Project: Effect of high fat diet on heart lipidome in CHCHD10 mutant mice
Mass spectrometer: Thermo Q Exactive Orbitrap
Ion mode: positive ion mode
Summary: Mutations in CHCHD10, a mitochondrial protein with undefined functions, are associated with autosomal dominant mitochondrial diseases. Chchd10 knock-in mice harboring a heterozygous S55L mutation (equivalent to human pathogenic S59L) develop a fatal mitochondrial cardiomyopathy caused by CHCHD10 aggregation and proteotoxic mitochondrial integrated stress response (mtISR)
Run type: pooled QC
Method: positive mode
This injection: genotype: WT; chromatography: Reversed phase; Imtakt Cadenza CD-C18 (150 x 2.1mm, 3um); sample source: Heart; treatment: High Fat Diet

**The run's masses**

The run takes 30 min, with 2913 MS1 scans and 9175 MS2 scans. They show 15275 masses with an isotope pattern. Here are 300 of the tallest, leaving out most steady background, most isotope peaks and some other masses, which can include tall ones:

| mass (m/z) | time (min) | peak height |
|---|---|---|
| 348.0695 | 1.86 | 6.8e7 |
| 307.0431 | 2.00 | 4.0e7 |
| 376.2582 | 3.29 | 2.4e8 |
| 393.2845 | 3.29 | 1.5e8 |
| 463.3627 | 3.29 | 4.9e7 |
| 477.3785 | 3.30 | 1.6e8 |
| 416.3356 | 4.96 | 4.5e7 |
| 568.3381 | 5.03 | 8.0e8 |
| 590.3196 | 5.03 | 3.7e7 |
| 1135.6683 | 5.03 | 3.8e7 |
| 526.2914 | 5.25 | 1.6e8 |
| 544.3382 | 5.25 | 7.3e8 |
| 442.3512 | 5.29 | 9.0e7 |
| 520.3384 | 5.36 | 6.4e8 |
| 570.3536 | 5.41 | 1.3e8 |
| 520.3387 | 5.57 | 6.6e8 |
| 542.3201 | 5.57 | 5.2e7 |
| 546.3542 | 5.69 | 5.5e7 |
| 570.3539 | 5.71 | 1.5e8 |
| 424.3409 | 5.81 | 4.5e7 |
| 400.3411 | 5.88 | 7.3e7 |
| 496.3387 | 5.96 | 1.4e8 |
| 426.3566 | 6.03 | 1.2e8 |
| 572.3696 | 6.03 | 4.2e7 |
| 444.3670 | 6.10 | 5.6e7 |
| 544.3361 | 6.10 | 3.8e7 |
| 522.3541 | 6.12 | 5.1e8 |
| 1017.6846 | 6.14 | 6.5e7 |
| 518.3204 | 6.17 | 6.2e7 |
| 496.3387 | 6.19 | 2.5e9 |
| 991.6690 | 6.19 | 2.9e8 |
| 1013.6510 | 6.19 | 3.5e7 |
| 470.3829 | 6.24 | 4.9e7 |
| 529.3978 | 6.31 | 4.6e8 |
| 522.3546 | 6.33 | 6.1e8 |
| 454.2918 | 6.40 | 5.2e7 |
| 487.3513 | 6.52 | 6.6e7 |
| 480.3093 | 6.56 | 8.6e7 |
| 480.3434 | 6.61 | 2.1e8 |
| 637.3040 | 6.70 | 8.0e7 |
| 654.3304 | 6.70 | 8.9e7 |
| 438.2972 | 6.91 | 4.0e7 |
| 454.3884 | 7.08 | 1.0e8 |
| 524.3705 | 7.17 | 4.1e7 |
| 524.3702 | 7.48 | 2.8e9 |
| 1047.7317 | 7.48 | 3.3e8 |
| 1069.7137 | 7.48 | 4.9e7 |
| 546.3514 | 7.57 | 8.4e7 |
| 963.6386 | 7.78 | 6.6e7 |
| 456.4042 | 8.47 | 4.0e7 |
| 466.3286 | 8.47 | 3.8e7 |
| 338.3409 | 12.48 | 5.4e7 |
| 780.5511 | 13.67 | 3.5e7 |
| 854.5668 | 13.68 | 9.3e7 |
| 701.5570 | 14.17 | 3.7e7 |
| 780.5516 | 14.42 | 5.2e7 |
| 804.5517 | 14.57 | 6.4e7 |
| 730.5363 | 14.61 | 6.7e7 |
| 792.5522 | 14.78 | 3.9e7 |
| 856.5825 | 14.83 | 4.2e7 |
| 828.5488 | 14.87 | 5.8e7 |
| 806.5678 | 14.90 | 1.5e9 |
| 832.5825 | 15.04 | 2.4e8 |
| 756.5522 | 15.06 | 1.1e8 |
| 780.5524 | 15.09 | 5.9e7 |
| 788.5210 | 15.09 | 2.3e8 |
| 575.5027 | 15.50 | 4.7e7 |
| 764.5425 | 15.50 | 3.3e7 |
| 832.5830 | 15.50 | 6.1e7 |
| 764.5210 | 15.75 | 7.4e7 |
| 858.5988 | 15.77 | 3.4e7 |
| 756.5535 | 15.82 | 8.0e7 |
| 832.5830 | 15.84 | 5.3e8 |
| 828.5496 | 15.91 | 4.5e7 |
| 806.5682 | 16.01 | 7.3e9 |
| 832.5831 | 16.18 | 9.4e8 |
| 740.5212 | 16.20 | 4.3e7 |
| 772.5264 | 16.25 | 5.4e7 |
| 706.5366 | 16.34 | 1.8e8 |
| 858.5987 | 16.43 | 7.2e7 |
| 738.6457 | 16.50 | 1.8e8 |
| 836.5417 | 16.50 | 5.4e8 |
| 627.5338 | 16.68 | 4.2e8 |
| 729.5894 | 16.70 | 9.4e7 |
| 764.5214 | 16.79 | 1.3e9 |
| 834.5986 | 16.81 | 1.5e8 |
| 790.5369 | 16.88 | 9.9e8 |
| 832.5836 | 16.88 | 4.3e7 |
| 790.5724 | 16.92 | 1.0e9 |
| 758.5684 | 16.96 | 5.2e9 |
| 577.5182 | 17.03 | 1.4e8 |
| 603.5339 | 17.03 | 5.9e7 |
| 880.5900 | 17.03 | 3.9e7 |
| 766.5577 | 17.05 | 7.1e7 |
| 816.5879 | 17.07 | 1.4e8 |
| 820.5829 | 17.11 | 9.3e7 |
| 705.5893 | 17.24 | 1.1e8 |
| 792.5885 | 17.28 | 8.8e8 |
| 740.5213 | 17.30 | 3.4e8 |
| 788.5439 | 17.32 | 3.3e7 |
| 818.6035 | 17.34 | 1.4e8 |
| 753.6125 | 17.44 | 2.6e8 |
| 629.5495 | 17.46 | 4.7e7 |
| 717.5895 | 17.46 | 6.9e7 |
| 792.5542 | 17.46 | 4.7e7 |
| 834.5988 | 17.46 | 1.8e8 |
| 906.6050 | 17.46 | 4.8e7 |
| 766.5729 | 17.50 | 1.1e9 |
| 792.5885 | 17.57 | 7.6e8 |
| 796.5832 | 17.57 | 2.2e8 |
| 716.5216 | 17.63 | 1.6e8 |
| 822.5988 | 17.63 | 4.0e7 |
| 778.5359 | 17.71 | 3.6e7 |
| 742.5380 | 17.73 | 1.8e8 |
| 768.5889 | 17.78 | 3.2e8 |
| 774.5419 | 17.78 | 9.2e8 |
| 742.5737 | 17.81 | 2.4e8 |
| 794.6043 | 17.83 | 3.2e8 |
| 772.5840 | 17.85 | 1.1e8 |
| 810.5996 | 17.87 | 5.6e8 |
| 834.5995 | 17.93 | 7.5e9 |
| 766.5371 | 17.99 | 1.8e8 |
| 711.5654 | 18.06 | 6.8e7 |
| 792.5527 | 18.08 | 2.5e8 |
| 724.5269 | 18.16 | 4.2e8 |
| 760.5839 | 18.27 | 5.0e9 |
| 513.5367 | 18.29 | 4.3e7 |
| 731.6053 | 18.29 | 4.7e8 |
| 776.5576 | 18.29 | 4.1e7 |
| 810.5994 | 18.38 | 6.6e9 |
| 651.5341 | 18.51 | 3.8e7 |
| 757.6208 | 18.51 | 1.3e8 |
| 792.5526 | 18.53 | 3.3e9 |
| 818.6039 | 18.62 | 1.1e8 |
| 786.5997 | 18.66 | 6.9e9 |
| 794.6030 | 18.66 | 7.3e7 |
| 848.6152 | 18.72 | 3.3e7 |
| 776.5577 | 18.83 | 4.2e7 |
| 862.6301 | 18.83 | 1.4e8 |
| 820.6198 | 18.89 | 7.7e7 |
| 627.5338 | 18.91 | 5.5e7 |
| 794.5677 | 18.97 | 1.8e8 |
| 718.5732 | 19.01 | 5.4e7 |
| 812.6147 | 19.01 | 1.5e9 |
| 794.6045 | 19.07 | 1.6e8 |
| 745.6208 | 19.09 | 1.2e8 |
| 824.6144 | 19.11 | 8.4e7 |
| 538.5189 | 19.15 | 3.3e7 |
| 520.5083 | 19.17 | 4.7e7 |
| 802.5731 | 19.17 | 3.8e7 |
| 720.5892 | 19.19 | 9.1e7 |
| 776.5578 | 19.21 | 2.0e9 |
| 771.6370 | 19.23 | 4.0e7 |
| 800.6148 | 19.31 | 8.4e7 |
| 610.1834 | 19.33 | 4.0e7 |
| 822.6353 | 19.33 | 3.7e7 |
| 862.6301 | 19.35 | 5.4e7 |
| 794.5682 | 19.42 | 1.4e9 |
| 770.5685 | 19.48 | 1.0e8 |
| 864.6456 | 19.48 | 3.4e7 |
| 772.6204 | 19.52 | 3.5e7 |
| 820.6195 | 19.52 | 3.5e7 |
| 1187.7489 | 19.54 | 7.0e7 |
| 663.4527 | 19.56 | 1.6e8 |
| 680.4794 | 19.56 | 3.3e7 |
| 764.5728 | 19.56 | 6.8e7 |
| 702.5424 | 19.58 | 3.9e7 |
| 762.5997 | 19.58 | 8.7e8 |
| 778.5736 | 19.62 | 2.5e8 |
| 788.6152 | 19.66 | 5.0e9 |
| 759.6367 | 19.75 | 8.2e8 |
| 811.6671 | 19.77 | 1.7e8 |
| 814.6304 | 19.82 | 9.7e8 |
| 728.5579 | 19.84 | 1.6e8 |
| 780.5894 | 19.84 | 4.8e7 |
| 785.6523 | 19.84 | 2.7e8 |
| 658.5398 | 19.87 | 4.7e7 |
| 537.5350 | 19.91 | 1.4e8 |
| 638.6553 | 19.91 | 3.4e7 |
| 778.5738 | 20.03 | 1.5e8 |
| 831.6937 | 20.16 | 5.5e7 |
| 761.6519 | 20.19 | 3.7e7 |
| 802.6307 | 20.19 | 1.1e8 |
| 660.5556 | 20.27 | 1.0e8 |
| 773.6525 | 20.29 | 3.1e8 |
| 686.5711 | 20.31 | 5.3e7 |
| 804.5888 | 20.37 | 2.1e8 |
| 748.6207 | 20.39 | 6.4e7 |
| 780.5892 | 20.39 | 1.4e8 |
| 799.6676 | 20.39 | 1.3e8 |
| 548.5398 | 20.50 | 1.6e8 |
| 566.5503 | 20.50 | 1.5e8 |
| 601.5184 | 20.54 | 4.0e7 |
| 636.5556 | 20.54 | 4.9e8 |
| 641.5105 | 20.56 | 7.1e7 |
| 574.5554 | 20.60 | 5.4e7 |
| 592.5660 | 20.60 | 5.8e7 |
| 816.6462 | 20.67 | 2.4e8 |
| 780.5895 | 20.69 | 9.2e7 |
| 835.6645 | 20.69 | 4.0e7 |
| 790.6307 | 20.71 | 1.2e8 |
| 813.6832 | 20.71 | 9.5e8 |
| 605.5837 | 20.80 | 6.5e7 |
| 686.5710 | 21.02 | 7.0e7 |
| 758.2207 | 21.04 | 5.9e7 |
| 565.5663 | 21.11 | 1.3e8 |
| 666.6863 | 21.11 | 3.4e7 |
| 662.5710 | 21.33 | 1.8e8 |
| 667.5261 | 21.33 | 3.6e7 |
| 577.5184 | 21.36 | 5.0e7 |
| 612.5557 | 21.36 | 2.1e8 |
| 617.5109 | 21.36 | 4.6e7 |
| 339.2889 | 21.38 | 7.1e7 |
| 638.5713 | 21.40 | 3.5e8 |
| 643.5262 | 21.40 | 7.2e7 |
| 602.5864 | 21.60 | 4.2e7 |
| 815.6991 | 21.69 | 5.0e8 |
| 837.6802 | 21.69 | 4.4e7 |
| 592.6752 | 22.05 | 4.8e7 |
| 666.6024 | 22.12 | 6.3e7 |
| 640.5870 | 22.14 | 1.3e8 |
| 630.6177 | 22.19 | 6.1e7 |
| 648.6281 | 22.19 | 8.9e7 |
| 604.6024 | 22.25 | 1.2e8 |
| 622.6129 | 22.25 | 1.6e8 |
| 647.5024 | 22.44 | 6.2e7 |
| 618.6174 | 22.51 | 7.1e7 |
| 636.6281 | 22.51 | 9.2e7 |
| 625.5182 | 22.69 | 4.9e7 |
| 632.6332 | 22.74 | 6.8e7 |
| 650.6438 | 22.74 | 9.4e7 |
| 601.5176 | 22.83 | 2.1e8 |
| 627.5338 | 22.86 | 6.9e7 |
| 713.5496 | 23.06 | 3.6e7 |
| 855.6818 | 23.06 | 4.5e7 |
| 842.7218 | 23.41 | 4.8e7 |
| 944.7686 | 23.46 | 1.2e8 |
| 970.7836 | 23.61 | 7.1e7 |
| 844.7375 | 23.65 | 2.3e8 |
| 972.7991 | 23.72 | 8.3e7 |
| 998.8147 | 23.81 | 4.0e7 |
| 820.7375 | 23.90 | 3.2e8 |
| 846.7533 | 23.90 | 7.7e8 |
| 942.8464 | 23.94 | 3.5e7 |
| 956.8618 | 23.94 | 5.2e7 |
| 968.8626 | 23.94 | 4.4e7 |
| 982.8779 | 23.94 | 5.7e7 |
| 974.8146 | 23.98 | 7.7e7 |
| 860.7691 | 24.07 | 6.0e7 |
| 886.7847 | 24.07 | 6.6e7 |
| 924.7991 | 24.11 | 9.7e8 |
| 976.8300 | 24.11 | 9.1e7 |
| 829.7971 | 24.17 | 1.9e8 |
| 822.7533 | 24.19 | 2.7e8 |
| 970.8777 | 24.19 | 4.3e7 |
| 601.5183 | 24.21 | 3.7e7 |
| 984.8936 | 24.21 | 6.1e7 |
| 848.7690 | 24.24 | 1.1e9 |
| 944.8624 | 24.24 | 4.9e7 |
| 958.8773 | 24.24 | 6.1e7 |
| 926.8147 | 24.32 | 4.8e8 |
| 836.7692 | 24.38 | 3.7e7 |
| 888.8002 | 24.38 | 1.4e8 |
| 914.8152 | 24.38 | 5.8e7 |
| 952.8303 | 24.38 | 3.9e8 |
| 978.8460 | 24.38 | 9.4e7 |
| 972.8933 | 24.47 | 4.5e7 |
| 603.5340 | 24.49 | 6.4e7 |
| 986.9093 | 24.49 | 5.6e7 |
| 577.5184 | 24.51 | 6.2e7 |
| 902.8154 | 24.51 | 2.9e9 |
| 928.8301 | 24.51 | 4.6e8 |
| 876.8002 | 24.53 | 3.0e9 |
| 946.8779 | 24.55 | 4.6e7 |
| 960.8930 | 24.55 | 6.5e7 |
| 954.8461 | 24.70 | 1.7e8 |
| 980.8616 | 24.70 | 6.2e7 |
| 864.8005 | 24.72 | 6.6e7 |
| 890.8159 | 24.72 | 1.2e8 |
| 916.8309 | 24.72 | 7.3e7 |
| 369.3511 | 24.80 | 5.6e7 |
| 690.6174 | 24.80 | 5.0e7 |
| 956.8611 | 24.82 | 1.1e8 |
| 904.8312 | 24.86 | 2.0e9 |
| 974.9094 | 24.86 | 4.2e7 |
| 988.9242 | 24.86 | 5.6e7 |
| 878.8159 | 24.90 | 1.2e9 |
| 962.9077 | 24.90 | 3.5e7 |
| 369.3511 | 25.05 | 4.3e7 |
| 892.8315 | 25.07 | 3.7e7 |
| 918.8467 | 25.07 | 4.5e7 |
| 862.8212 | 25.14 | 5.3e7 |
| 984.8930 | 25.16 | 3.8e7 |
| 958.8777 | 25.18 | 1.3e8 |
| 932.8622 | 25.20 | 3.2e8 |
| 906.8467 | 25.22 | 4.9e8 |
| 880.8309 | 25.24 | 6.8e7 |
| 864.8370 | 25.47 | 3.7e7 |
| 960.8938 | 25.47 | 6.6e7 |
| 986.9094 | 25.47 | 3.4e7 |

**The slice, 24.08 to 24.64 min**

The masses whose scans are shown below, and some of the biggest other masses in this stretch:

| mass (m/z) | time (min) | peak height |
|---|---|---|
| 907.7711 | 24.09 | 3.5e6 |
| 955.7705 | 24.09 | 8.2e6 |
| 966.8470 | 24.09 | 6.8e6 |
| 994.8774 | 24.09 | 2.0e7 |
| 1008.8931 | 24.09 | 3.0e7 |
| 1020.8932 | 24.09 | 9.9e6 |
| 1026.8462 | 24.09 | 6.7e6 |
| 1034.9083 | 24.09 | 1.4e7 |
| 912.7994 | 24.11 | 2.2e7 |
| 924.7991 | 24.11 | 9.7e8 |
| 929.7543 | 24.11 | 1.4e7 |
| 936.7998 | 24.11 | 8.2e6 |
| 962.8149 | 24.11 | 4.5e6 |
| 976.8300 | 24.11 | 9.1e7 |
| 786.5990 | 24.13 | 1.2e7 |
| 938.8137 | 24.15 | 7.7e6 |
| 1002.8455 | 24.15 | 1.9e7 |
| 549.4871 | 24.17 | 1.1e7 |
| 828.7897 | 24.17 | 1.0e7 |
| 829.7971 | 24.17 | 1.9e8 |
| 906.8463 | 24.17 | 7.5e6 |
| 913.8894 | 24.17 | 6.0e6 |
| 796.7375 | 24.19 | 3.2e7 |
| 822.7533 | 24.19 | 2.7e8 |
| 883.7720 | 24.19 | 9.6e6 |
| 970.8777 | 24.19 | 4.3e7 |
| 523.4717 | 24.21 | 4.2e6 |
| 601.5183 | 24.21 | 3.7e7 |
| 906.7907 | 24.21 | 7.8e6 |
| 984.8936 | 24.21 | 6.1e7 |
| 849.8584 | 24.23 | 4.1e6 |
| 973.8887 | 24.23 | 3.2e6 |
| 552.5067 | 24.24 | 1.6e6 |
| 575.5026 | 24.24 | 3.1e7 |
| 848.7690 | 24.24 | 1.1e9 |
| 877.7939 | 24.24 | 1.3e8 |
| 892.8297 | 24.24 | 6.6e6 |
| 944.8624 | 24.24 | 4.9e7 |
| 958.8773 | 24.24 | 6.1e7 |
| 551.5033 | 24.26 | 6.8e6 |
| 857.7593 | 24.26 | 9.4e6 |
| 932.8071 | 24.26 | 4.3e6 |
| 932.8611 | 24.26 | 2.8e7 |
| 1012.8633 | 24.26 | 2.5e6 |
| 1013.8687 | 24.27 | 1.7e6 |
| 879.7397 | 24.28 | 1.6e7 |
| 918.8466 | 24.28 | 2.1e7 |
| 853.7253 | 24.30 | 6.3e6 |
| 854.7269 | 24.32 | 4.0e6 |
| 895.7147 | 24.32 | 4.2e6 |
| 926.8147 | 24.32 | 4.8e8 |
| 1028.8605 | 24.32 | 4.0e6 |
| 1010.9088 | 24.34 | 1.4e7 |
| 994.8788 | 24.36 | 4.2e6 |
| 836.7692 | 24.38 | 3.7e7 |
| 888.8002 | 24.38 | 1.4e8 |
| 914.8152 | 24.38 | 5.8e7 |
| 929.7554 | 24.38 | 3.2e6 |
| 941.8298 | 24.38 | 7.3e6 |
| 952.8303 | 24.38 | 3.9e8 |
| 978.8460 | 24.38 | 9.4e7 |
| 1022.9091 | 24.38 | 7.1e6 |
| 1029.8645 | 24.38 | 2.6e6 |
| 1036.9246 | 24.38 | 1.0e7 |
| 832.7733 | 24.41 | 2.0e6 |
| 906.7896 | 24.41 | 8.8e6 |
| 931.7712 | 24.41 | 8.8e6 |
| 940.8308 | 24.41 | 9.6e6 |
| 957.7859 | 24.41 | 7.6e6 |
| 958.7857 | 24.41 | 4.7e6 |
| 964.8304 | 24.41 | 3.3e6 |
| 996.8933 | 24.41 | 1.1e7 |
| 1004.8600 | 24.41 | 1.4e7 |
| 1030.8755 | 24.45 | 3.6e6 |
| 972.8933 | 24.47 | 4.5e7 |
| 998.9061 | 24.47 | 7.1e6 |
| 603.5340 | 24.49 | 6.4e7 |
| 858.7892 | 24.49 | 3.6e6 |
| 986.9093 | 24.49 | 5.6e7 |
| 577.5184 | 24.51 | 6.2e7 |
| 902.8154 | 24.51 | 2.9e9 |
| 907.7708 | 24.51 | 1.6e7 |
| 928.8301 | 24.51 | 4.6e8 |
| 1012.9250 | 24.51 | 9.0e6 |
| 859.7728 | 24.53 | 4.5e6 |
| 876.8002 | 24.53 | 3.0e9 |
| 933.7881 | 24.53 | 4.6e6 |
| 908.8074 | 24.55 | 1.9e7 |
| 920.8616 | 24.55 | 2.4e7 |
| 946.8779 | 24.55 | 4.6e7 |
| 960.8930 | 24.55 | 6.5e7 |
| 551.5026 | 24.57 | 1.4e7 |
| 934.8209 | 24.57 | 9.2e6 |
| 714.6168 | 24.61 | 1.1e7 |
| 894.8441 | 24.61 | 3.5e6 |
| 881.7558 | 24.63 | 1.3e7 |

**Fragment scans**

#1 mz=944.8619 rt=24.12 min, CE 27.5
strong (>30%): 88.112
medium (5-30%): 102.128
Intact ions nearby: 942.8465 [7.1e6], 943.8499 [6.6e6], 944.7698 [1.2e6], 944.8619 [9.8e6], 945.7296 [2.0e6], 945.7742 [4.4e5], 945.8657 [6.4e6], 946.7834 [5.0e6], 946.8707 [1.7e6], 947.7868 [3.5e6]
Best ion formula, uncertain: C60H114NO6+. This scan alone may not settle the call. Estimated probability 0.90.

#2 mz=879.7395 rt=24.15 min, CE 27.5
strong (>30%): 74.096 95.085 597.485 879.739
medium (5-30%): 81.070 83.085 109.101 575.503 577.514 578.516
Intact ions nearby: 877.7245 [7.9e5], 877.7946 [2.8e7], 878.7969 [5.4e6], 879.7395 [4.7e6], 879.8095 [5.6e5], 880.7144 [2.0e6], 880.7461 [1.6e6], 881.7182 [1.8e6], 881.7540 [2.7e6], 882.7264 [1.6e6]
Ion formula C55H100NaO6+; adduct and structure open. Estimated probability 0.92.
Peak formulas, by exact mass:
  81.070 = C6H9+
  83.085 = C6H11+
  95.085 = C7H11+
  109.101 = C8H13+
  575.503 = C37H67O4+
  577.514 = C35H70NaO4+
  879.739 = precursor

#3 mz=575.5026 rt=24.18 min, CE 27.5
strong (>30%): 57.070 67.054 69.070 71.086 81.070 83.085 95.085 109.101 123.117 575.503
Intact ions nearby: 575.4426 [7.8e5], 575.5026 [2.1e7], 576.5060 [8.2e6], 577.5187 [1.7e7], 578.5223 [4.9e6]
Appears at about the same time as scan 2, whose fragments include this mass, so it may be a piece formed before the scan. Without that clue: Ion formula C37H67O4+; adduct and structure open. Estimated probability 0.99.
Peak formulas, by exact mass:
  57.070 = C4H9+
  67.054 = C5H7+
  69.070 = C5H9+
  71.086 = C5H11+
  81.070 = C6H9+
  83.085 = C6H11+
  95.085 = C7H11+
  109.101 = C8H13+
  123.117 = C9H15+
  575.503 = precursor

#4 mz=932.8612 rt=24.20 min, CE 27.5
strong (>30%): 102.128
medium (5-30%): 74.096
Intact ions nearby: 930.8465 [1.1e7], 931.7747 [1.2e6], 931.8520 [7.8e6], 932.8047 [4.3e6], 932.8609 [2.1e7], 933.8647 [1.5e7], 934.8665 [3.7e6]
By mass alone: 102.128 C6H16N+, 74.096 C4H12N+.

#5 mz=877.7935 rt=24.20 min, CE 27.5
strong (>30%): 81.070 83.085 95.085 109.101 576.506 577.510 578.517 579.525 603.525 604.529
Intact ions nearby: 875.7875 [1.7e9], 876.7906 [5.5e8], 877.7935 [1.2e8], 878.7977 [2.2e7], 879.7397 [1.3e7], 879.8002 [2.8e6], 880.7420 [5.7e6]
Ion formula C54H105N2O6+; adduct and structure open. Another ion of the same compound would help confirm this. Estimated probability 0.92.
Peak formulas, by exact mass:
  81.070 = C6H9+
  83.085 = C6H11+
  95.085 = C7H11+
  109.101 = C8H13+
  604.529 = C38H70NO4+

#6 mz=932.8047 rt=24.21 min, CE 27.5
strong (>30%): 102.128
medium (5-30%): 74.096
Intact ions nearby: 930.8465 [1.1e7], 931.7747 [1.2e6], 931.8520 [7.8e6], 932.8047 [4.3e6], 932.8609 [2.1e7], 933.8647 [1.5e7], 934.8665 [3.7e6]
Best ion formula, uncertain: C61H106NO5+. This scan alone may not settle the call. Estimated probability 0.69. The spectrum may be mixed.

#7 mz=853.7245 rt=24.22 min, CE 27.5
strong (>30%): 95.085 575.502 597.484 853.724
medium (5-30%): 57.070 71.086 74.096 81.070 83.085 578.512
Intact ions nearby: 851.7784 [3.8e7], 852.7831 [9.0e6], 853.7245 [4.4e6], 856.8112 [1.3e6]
C53H98NaO6+; most likely C53H98O6 as [M+Na]+. No structure assigned. Estimated probability 0.83. Class: Glycerolipids.
Peak formulas, by exact mass:
  57.070 = C4H9+
  71.086 = C5H11+
  81.070 = C6H9+
  83.085 = C6H11+
  95.085 = C7H11+
  597.484 = C37H66NaO4+
  853.724 = precursor

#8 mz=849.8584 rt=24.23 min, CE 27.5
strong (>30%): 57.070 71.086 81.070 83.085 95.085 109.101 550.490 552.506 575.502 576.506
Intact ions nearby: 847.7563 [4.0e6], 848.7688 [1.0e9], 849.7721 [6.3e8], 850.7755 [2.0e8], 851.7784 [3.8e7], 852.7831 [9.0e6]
By mass alone: 109.101 C8H13+, 95.085 C7H11+, 83.085 C6H11+, 81.070 C6H9+, 71.086 C5H11+, 57.070 C4H9+. The spectrum may be mixed.

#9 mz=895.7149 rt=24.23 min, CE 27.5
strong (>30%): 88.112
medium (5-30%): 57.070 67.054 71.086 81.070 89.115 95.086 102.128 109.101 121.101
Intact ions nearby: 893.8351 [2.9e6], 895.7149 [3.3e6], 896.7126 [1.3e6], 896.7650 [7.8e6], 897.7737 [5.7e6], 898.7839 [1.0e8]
Appears at about the same time as scan 2, and together they fit one molecule, C55H100O6, as [M+Na]+ there and [M+K]+ here. The ion is then C55H100KO6+.

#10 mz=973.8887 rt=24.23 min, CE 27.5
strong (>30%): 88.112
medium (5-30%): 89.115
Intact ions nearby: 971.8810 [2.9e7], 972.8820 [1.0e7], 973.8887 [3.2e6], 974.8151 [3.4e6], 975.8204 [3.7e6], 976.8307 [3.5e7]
Ion formula C61H117N2O6+; adduct and structure open. Another ion of the same compound would help confirm this. Estimated probability 0.97.
Peak formulas, by exact mass:
  88.112 = C5H14N+

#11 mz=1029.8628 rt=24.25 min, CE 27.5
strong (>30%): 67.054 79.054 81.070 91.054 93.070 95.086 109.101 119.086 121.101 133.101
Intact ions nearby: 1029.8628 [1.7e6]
Best ion formula, uncertain: C67H114NO6+.

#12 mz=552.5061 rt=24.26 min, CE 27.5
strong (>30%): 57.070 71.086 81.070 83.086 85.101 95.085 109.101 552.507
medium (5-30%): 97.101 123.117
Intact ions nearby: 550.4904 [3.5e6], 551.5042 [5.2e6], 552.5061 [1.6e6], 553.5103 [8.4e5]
Best ion formula, uncertain: C35H67O4+.

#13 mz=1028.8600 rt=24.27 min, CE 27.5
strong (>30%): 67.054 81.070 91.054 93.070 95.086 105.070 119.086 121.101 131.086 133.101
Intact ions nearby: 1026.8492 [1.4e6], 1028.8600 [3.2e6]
Ion formula C67H114NO6+; adduct and structure open. Estimated probability 0.92. Class: Glycerolipids.
Peak formulas, by exact mass:
  67.054 = C5H7+
  81.070 = C6H9+
  91.054 = C7H7+
  93.070 = C7H9+
  95.086 = C7H11+
  105.070 = C8H9+
  119.086 = C9H11+
  121.101 = C9H13+
  131.086 = C10H11+
  133.101 = C10H13+

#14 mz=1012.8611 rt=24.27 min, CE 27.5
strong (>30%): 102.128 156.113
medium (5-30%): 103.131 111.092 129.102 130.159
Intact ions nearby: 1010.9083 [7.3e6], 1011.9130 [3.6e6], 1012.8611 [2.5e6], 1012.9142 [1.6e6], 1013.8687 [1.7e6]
By mass alone: 156.113 C7H14N3O+, 130.159 C8H20N+, 129.102 C6H13N2O+, 111.092 C6H11N2+, 102.128 C6H16N+.

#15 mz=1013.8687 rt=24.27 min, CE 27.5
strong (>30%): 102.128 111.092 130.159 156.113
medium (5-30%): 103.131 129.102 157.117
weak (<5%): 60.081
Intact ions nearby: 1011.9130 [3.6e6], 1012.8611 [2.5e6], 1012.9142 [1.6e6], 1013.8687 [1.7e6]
By mass alone: 156.113 C7H14N3O+, 130.159 C8H20N+, 129.102 C6H13N2O+, 111.092 C6H11N2+, 102.128 C6H16N+.

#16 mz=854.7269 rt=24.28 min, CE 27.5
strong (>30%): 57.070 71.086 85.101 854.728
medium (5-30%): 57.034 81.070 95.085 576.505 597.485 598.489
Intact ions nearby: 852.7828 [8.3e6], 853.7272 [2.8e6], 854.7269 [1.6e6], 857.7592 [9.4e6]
Best ion formula, uncertain: C53H98NaO6+.

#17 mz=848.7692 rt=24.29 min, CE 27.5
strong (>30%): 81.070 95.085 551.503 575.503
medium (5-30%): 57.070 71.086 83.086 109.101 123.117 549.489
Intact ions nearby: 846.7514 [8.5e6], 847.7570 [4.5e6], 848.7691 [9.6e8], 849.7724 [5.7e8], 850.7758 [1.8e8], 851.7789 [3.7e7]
Elutes with scan 7, and together they fit one molecule, C53H98O6, as [M+Na]+ there and [M+NH4]+ here. Lipid: TG 50:2 (C53H98O6, [M+NH4]+).
Peak formulas, by exact mass:
  57.070 = C4H9+
  71.086 = C5H11+
  81.070 = C6H9+
  83.086 = C6H11+
  95.085 = C7H11+
  109.101 = C8H13+
  123.117 = C9H15+
  549.489 = C35H65O4+
  551.503 = C35H67O4+
  575.503 = C37H67O4+

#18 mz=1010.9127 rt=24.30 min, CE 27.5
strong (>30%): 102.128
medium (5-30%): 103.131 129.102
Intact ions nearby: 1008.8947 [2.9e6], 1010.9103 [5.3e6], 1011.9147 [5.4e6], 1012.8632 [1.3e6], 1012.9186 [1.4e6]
Best ion formula, uncertain: C65H120NO6+. Estimated probability 0.68.

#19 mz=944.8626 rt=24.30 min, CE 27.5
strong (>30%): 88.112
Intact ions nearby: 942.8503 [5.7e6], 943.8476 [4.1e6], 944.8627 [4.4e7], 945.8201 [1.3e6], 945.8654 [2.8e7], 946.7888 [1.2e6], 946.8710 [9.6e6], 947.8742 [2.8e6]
Ion formula C60H114NO6+; adduct and structure open. Estimated probability 0.92. Class: Glycerolipids.

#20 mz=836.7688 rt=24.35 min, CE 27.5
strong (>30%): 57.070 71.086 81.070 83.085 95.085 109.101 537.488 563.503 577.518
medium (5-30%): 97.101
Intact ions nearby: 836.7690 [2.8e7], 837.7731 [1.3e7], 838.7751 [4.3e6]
Level 3: TG 49:1 | C52H98O6 | [M+NH4]+.
Peak formulas, by exact mass:
  57.070 = C4H9+
  71.086 = C5H11+
  81.070 = C6H9+
  83.085 = C6H11+
  95.085 = C7H11+
  97.101 = C7H13+
  109.101 = C8H13+
  537.488 = C34H65O4+
  563.503 = C36H67O4+
  577.518 = C37H69O4+

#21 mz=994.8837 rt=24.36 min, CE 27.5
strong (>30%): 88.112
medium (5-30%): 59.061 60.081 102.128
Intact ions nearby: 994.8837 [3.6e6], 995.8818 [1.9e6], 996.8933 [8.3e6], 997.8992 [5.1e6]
By mass alone: 102.128 C6H16N+, 88.112 C5H14N+, 60.081 C3H10N+, 59.061 C2H7N2+.

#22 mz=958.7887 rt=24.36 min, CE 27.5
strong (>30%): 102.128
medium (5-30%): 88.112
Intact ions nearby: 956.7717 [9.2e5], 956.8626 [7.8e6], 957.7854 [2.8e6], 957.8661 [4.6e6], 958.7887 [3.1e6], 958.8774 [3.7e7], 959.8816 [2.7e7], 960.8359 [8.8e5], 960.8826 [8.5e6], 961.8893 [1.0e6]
By mass alone: 102.128 C6H16N+, 88.112 C5H14N+. The spectrum may be mixed.

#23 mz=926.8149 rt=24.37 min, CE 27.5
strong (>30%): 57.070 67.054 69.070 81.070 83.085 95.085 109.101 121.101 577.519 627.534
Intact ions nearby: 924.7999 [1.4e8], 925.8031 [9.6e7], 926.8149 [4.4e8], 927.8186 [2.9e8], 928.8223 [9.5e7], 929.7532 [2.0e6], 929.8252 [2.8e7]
[M+NH4]+ of TG 56:5, C59H104O6 (rule-based lipid annotation). Only the total of carbons and double bonds is known.
Peak formulas, by exact mass:
  57.070 = C4H9+
  67.054 = C5H7+
  69.070 = C5H9+
  81.070 = C6H9+
  83.085 = C6H11+
  95.085 = C7H11+
  109.101 = C8H13+
  121.101 = C9H13+
  577.519 = C37H69O4+
  627.534 = C41H71O4+

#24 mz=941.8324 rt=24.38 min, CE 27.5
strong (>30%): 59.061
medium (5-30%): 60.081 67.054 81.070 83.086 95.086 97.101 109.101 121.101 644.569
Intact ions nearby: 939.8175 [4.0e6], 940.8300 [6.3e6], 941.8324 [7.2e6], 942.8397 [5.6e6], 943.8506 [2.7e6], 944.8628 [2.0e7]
Ion formula C60H110NO6+; adduct and structure open. The selected precursor is its M+1 isotope peak. Estimated probability 0.93.

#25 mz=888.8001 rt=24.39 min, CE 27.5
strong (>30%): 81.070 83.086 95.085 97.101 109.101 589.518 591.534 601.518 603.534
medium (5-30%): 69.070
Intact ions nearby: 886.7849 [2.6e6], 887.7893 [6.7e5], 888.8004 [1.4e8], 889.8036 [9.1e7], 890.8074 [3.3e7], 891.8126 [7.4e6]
Lipid: TG 53:3 (C56H102O6, [M+NH4]+).
Peak formulas, by exact mass:
  69.070 = C5H9+
  81.070 = C6H9+
  83.086 = C6H11+
  95.085 = C7H11+
  97.101 = C7H13+
  109.101 = C8H13+
  589.518 = C38H69O4+
  591.534 = C38H71O4+
  601.518 = C39H69O4+
  603.534 = C39H71O4+

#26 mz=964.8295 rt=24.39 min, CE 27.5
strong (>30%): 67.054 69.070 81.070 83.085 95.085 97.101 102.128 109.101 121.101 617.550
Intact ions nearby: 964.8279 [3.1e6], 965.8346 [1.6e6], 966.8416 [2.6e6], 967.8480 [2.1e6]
Ion formula C62H110NO6+; adduct and structure open. Estimated probability 1.00. Class: Glycerolipids.
Peak formulas, by exact mass:
  67.054 = C5H7+
  69.070 = C5H9+
  81.070 = C6H9+
  83.085 = C6H11+
  95.085 = C7H11+
  97.101 = C7H13+
  109.101 = C8H13+
  121.101 = C9H13+
  617.550 = C40H73O4+

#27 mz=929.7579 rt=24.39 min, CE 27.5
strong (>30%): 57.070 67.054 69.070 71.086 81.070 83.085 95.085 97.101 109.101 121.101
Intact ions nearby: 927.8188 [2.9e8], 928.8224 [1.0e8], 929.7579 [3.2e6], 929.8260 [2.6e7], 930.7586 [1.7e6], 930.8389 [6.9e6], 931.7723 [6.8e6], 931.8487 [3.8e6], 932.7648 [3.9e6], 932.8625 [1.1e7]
Best ion formula, uncertain: C59H102NaO6+.
Peak formulas, by exact mass:
  57.070 = C4H9+
  67.054 = C5H7+
  69.070 = C5H9+
  71.086 = C5H11+
  81.070 = C6H9+
  83.085 = C6H11+
  95.085 = C7H11+
  97.101 = C7H13+
  109.101 = C8H13+
  121.101 = C9H13+

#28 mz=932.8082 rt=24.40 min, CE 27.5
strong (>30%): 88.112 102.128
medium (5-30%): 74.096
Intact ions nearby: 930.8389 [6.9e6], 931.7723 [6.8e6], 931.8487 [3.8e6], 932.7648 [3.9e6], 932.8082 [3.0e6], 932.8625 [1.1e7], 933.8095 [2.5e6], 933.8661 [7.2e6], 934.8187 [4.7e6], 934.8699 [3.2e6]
Best ion formula, uncertain: C61H106NO5+. Estimated probability 0.70. The spectrum may be mixed.

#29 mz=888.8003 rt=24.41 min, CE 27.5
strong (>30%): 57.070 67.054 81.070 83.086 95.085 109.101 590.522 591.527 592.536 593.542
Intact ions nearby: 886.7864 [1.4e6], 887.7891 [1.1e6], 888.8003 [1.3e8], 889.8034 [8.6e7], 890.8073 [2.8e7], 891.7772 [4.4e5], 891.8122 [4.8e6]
Ion formula C56H106NO6+; adduct and structure open. Estimated probability 1.00.
Peak formulas, by exact mass:
  57.070 = C4H9+
  67.054 = C5H7+
  81.070 = C6H9+
  83.086 = C6H11+
  95.085 = C7H11+
  109.101 = C8H13+

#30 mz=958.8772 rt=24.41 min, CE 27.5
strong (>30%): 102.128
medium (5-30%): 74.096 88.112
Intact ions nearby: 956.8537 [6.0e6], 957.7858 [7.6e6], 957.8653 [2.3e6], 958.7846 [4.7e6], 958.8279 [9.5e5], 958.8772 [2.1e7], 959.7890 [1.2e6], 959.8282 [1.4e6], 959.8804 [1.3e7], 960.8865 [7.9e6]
By mass alone: 102.128 C6H16N+, 88.112 C5H14N+, 74.096 C4H12N+.

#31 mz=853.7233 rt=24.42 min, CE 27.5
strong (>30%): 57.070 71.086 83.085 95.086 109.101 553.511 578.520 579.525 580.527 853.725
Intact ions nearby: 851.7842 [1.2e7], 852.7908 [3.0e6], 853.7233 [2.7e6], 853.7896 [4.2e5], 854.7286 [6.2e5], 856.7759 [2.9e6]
Best ion formula, uncertain: C53H98NaO6+. This scan alone may not settle the call. Estimated probability 0.87.
Peak formulas, by exact mass:
  57.070 = C4H9+
  71.086 = C5H11+
  83.085 = C6H11+
  95.086 = C7H11+
  109.101 = C8H13+
  853.725 = precursor

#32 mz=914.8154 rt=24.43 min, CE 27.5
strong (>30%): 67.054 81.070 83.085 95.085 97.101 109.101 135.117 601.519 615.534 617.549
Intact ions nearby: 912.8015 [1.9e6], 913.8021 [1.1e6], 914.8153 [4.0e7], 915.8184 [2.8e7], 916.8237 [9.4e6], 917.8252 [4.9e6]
[M+NH4]+ of TG 55:4, C58H104O6 (rule-based lipid annotation). Only the total of carbons and double bonds is known.
Peak formulas, by exact mass:
  67.054 = C5H7+
  81.070 = C6H9+
  83.085 = C6H11+
  95.085 = C7H11+
  97.101 = C7H13+
  109.101 = C8H13+
  135.117 = C10H15+
  601.519 = C39H69O4+
  615.534 = C40H71O4+
  617.549 = C40H73O4+

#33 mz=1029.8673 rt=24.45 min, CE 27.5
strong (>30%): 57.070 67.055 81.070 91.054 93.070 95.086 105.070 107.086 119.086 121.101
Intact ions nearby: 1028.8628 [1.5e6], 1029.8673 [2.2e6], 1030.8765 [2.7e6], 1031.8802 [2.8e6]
Best ion formula, uncertain: C67H114NO6+. The selected precursor is its M+1 isotope peak. Estimated probability 0.89.

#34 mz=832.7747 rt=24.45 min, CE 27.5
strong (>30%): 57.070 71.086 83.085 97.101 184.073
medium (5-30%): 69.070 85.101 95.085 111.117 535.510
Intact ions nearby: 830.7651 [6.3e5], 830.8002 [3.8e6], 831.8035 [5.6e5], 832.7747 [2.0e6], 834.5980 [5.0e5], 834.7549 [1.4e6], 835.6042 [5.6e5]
By mass alone: 111.117 C8H15+, 97.101 C7H13+, 95.085 C7H11+, 85.101 C6H13+, 83.085 C6H11+, 71.086 C5H11+, 69.070 C5H9+, 57.070 C4H9+.

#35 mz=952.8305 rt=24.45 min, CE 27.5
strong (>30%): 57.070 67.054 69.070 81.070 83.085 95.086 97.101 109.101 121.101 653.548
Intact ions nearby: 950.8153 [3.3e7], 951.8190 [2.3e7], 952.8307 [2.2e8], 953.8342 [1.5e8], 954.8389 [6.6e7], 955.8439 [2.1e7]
Ion formula C61H110NO6+; adduct and structure open. Estimated probability 1.00.
Peak formulas, by exact mass:
  57.070 = C4H9+
  67.054 = C5H7+
  69.070 = C5H9+
  81.070 = C6H9+
  83.085 = C6H11+
  95.086 = C7H11+
  97.101 = C7H13+
  109.101 = C8H13+
  121.101 = C9H13+
  653.548 = C43H73O4+

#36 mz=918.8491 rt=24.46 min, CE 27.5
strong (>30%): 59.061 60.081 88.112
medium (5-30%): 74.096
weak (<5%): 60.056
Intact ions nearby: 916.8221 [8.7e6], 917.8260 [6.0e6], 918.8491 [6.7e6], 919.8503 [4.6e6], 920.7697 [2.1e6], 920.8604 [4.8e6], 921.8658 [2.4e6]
Best ion formula, uncertain: C58H112NO6+. This scan alone may not settle the call. Estimated probability 0.89.

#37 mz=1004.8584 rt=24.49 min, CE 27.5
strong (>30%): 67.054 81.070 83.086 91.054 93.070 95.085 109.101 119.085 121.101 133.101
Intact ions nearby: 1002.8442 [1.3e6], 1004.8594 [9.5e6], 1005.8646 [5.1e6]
Ion formula C65H114NO6+; adduct and structure open. Estimated probability 0.98.
Peak formulas, by exact mass:
  67.054 = C5H7+
  81.070 = C6H9+
  83.086 = C6H11+
  91.054 = C7H7+
  93.070 = C7H9+
  95.085 = C7H11+
  109.101 = C8H13+
  119.085 = C9H11+
  121.101 = C9H13+
  133.101 = C10H13+

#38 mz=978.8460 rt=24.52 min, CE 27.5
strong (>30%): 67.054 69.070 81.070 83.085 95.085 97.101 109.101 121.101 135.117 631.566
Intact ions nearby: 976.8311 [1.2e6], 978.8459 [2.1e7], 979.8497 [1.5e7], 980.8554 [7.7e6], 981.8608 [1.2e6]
Ion formula C63H112NO6+; adduct and structure open. Estimated probability 1.00.
Peak formulas, by exact mass:
  67.054 = C5H7+
  69.070 = C5H9+
  81.070 = C6H9+
  83.085 = C6H11+
  95.085 = C7H11+
  97.101 = C7H13+
  109.101 = C8H13+
  121.101 = C9H13+
  135.117 = C10H15+
  631.566 = C41H75O4+

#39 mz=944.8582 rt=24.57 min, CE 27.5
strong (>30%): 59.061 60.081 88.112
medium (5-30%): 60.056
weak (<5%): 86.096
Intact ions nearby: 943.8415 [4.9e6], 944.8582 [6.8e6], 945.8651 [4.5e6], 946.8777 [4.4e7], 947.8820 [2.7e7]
Best ion formula, uncertain: C60H114NO6+. This scan alone may not settle the call. Estimated probability 0.71.

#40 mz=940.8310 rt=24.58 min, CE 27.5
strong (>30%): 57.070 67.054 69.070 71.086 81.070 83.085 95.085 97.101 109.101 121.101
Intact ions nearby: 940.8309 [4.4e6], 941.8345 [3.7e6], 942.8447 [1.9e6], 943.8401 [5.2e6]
C60H110NO6+; most likely C60H106O6 as [M+NH4]+. No structure assigned. Estimated probability 0.93.
Peak formulas, by exact mass:
  57.070 = C4H9+
  67.054 = C5H7+
  69.070 = C5H9+
  71.086 = C5H11+
  81.070 = C6H9+
  83.085 = C6H11+
  95.085 = C7H11+
  97.101 = C7H13+
  109.101 = C8H13+
  121.101 = C9H13+

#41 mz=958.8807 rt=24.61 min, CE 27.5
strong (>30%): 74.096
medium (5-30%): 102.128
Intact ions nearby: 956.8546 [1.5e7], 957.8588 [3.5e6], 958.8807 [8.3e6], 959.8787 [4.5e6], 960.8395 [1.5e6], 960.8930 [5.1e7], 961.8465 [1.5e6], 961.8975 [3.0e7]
Best ion formula, uncertain: C61H116NO6+. Estimated probability 0.60.

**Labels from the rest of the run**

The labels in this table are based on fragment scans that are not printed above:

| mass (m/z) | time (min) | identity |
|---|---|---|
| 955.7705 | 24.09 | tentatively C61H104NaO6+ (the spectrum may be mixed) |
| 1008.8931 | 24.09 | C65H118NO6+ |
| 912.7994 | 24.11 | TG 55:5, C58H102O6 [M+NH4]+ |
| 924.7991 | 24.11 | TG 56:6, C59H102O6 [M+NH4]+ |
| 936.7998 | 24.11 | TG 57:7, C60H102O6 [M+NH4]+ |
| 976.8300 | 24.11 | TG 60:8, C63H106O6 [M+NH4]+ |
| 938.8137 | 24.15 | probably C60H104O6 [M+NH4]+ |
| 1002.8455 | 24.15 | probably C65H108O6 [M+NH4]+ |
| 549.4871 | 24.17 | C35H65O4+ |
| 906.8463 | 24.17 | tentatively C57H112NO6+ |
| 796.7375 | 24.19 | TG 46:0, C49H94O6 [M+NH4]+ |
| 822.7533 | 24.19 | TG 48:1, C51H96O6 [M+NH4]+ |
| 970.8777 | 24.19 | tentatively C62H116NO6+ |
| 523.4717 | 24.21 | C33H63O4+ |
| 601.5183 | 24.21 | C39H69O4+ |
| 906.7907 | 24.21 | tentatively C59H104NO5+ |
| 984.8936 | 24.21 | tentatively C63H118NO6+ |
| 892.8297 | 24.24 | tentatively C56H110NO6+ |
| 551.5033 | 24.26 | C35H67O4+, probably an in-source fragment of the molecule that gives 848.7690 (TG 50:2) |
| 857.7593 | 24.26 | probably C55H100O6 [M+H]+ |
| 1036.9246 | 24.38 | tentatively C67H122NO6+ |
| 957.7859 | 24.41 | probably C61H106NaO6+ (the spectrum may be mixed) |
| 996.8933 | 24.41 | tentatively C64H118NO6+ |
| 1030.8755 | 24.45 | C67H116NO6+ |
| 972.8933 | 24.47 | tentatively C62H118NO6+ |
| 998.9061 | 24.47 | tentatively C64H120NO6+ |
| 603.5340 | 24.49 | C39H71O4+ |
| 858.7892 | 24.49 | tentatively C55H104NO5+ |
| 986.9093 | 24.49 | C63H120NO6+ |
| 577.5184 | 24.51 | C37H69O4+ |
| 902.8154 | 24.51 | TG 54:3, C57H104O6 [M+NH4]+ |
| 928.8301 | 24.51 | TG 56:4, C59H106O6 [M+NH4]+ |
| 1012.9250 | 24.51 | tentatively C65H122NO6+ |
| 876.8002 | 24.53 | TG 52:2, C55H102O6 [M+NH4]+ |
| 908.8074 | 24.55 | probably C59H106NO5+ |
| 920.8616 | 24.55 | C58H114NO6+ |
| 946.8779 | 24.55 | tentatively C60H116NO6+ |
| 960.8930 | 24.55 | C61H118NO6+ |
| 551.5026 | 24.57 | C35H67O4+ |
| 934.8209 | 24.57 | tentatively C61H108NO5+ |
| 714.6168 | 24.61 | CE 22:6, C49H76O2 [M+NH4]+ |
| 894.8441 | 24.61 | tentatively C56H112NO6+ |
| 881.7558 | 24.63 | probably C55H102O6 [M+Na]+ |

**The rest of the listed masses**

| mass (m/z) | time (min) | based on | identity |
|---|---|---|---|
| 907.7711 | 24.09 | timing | probably [M+H]+ of the molecule that gives 924.7991 (TG 56:6) |
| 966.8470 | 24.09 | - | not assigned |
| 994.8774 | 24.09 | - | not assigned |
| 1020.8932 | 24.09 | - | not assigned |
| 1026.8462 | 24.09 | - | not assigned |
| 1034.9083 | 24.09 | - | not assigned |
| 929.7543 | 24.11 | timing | probably [M+Na]+ of the molecule that gives 924.7991 (TG 56:6) |
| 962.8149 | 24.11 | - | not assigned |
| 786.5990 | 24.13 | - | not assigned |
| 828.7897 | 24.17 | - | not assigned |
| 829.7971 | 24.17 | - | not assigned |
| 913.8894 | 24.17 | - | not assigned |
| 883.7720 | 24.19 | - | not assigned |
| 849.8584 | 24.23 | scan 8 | not assigned |
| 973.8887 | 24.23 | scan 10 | probably C61H117N2O6+ |
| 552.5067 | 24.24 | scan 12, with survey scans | probably an isotope peak of 551.5033 |
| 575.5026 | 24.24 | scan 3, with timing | C37H67O4+, probably an in-source fragment of the molecule that gives 848.7690 (TG 50:2) |
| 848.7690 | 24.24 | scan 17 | TG 50:2, C53H98O6 [M+NH4]+ |
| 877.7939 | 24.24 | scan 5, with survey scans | probably an isotope peak of 874.7846, and not the ion that its scan alone suggests |
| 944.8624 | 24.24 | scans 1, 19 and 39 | tentatively C60H114NO6+ |
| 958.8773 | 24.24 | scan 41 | tentatively C61H116NO6+ |
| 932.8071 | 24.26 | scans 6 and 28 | tentatively C61H106NO5+ (the spectrum may be mixed) |
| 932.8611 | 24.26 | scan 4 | not assigned |
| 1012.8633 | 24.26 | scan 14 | not assigned |
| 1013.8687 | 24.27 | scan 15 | not assigned |
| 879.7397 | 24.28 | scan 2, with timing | probably [M+Na]+ of the molecule that gives 857.7593 (C55H100O6) |
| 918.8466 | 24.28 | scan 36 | tentatively C58H112NO6+ |
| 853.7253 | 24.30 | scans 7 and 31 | probably C53H98O6 [M+Na]+ |
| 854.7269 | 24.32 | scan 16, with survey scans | probably an isotope peak of 853.7253 |
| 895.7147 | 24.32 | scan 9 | tentatively C55H100KO6+ (the spectrum may be mixed) |
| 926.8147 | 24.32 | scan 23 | TG 56:5, C59H104O6 [M+NH4]+ |
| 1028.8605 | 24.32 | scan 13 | C67H114NO6+ |
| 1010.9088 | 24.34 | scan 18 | tentatively C65H120NO6+ |
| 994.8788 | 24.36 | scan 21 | not assigned |
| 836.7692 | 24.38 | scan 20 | TG 49:1, C52H98O6 [M+NH4]+ |
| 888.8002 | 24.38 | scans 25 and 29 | TG 53:3, C56H102O6 [M+NH4]+ |
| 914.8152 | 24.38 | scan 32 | TG 55:4, C58H104O6 [M+NH4]+ |
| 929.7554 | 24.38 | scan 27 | tentatively C59H102NaO6+ |
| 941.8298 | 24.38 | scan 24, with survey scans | probably an isotope peak of 940.8308 |
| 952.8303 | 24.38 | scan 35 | C61H110NO6+ |
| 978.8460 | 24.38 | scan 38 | C63H112NO6+ |
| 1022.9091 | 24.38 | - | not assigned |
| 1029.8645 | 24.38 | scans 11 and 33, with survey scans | probably an isotope peak of 1028.8605 |
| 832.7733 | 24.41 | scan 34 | not assigned |
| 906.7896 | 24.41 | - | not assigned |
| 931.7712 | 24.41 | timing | probably [M+Na]+ of the molecule that gives 926.8147 (TG 56:5) |
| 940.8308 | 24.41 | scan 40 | probably C60H106O6 [M+NH4]+ |
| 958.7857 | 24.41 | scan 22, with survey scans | probably an isotope peak of 957.7859 |
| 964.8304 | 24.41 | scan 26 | C62H110NO6+ |
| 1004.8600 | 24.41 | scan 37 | C65H114NO6+ |
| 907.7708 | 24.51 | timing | probably [M+Na]+ of the molecule that gives 902.8154 (TG 54:3) |
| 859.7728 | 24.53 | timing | probably [M+H]+ of the molecule that gives 876.8002 (TG 52:2) |
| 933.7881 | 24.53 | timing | probably [M+Na]+ of the molecule that gives 928.8301 (TG 56:4) |

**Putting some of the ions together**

- At 24.11 min, 3 masses probably come from one molecule, TG 56:6 (C59H102O6): 924.7991 [M+NH4]+, 907.7711 [M+H]+ and 929.7543 [M+Na]+.
- At 24.24 min, 3 masses probably come from one molecule, TG 50:2 (C53H98O6): 848.7690 [M+NH4]+, 551.5033 fragment and 575.5026 fragment.
- At 24.26 min, 2 masses probably come from one molecule, C55H100O6: 857.7593 [M+H]+ and 879.7397 [M+Na]+.
- At 24.32 min, 2 masses probably come from one molecule, TG 56:5 (C59H104O6): 926.8147 [M+NH4]+ and 931.7712 [M+Na]+.
- At 24.51 min, 2 masses probably come from one molecule, TG 54:3 (C57H104O6): 902.8154 [M+NH4]+ and 907.7708 [M+Na]+.
- At 24.51 min, 2 masses probably come from one molecule, TG 56:4 (C59H106O6): 928.8301 [M+NH4]+ and 933.7881 [M+Na]+.
- At 24.53 min, 2 masses probably come from one molecule, TG 52:2 (C55H102O6): 876.8002 [M+NH4]+ and 859.7728 [M+H]+.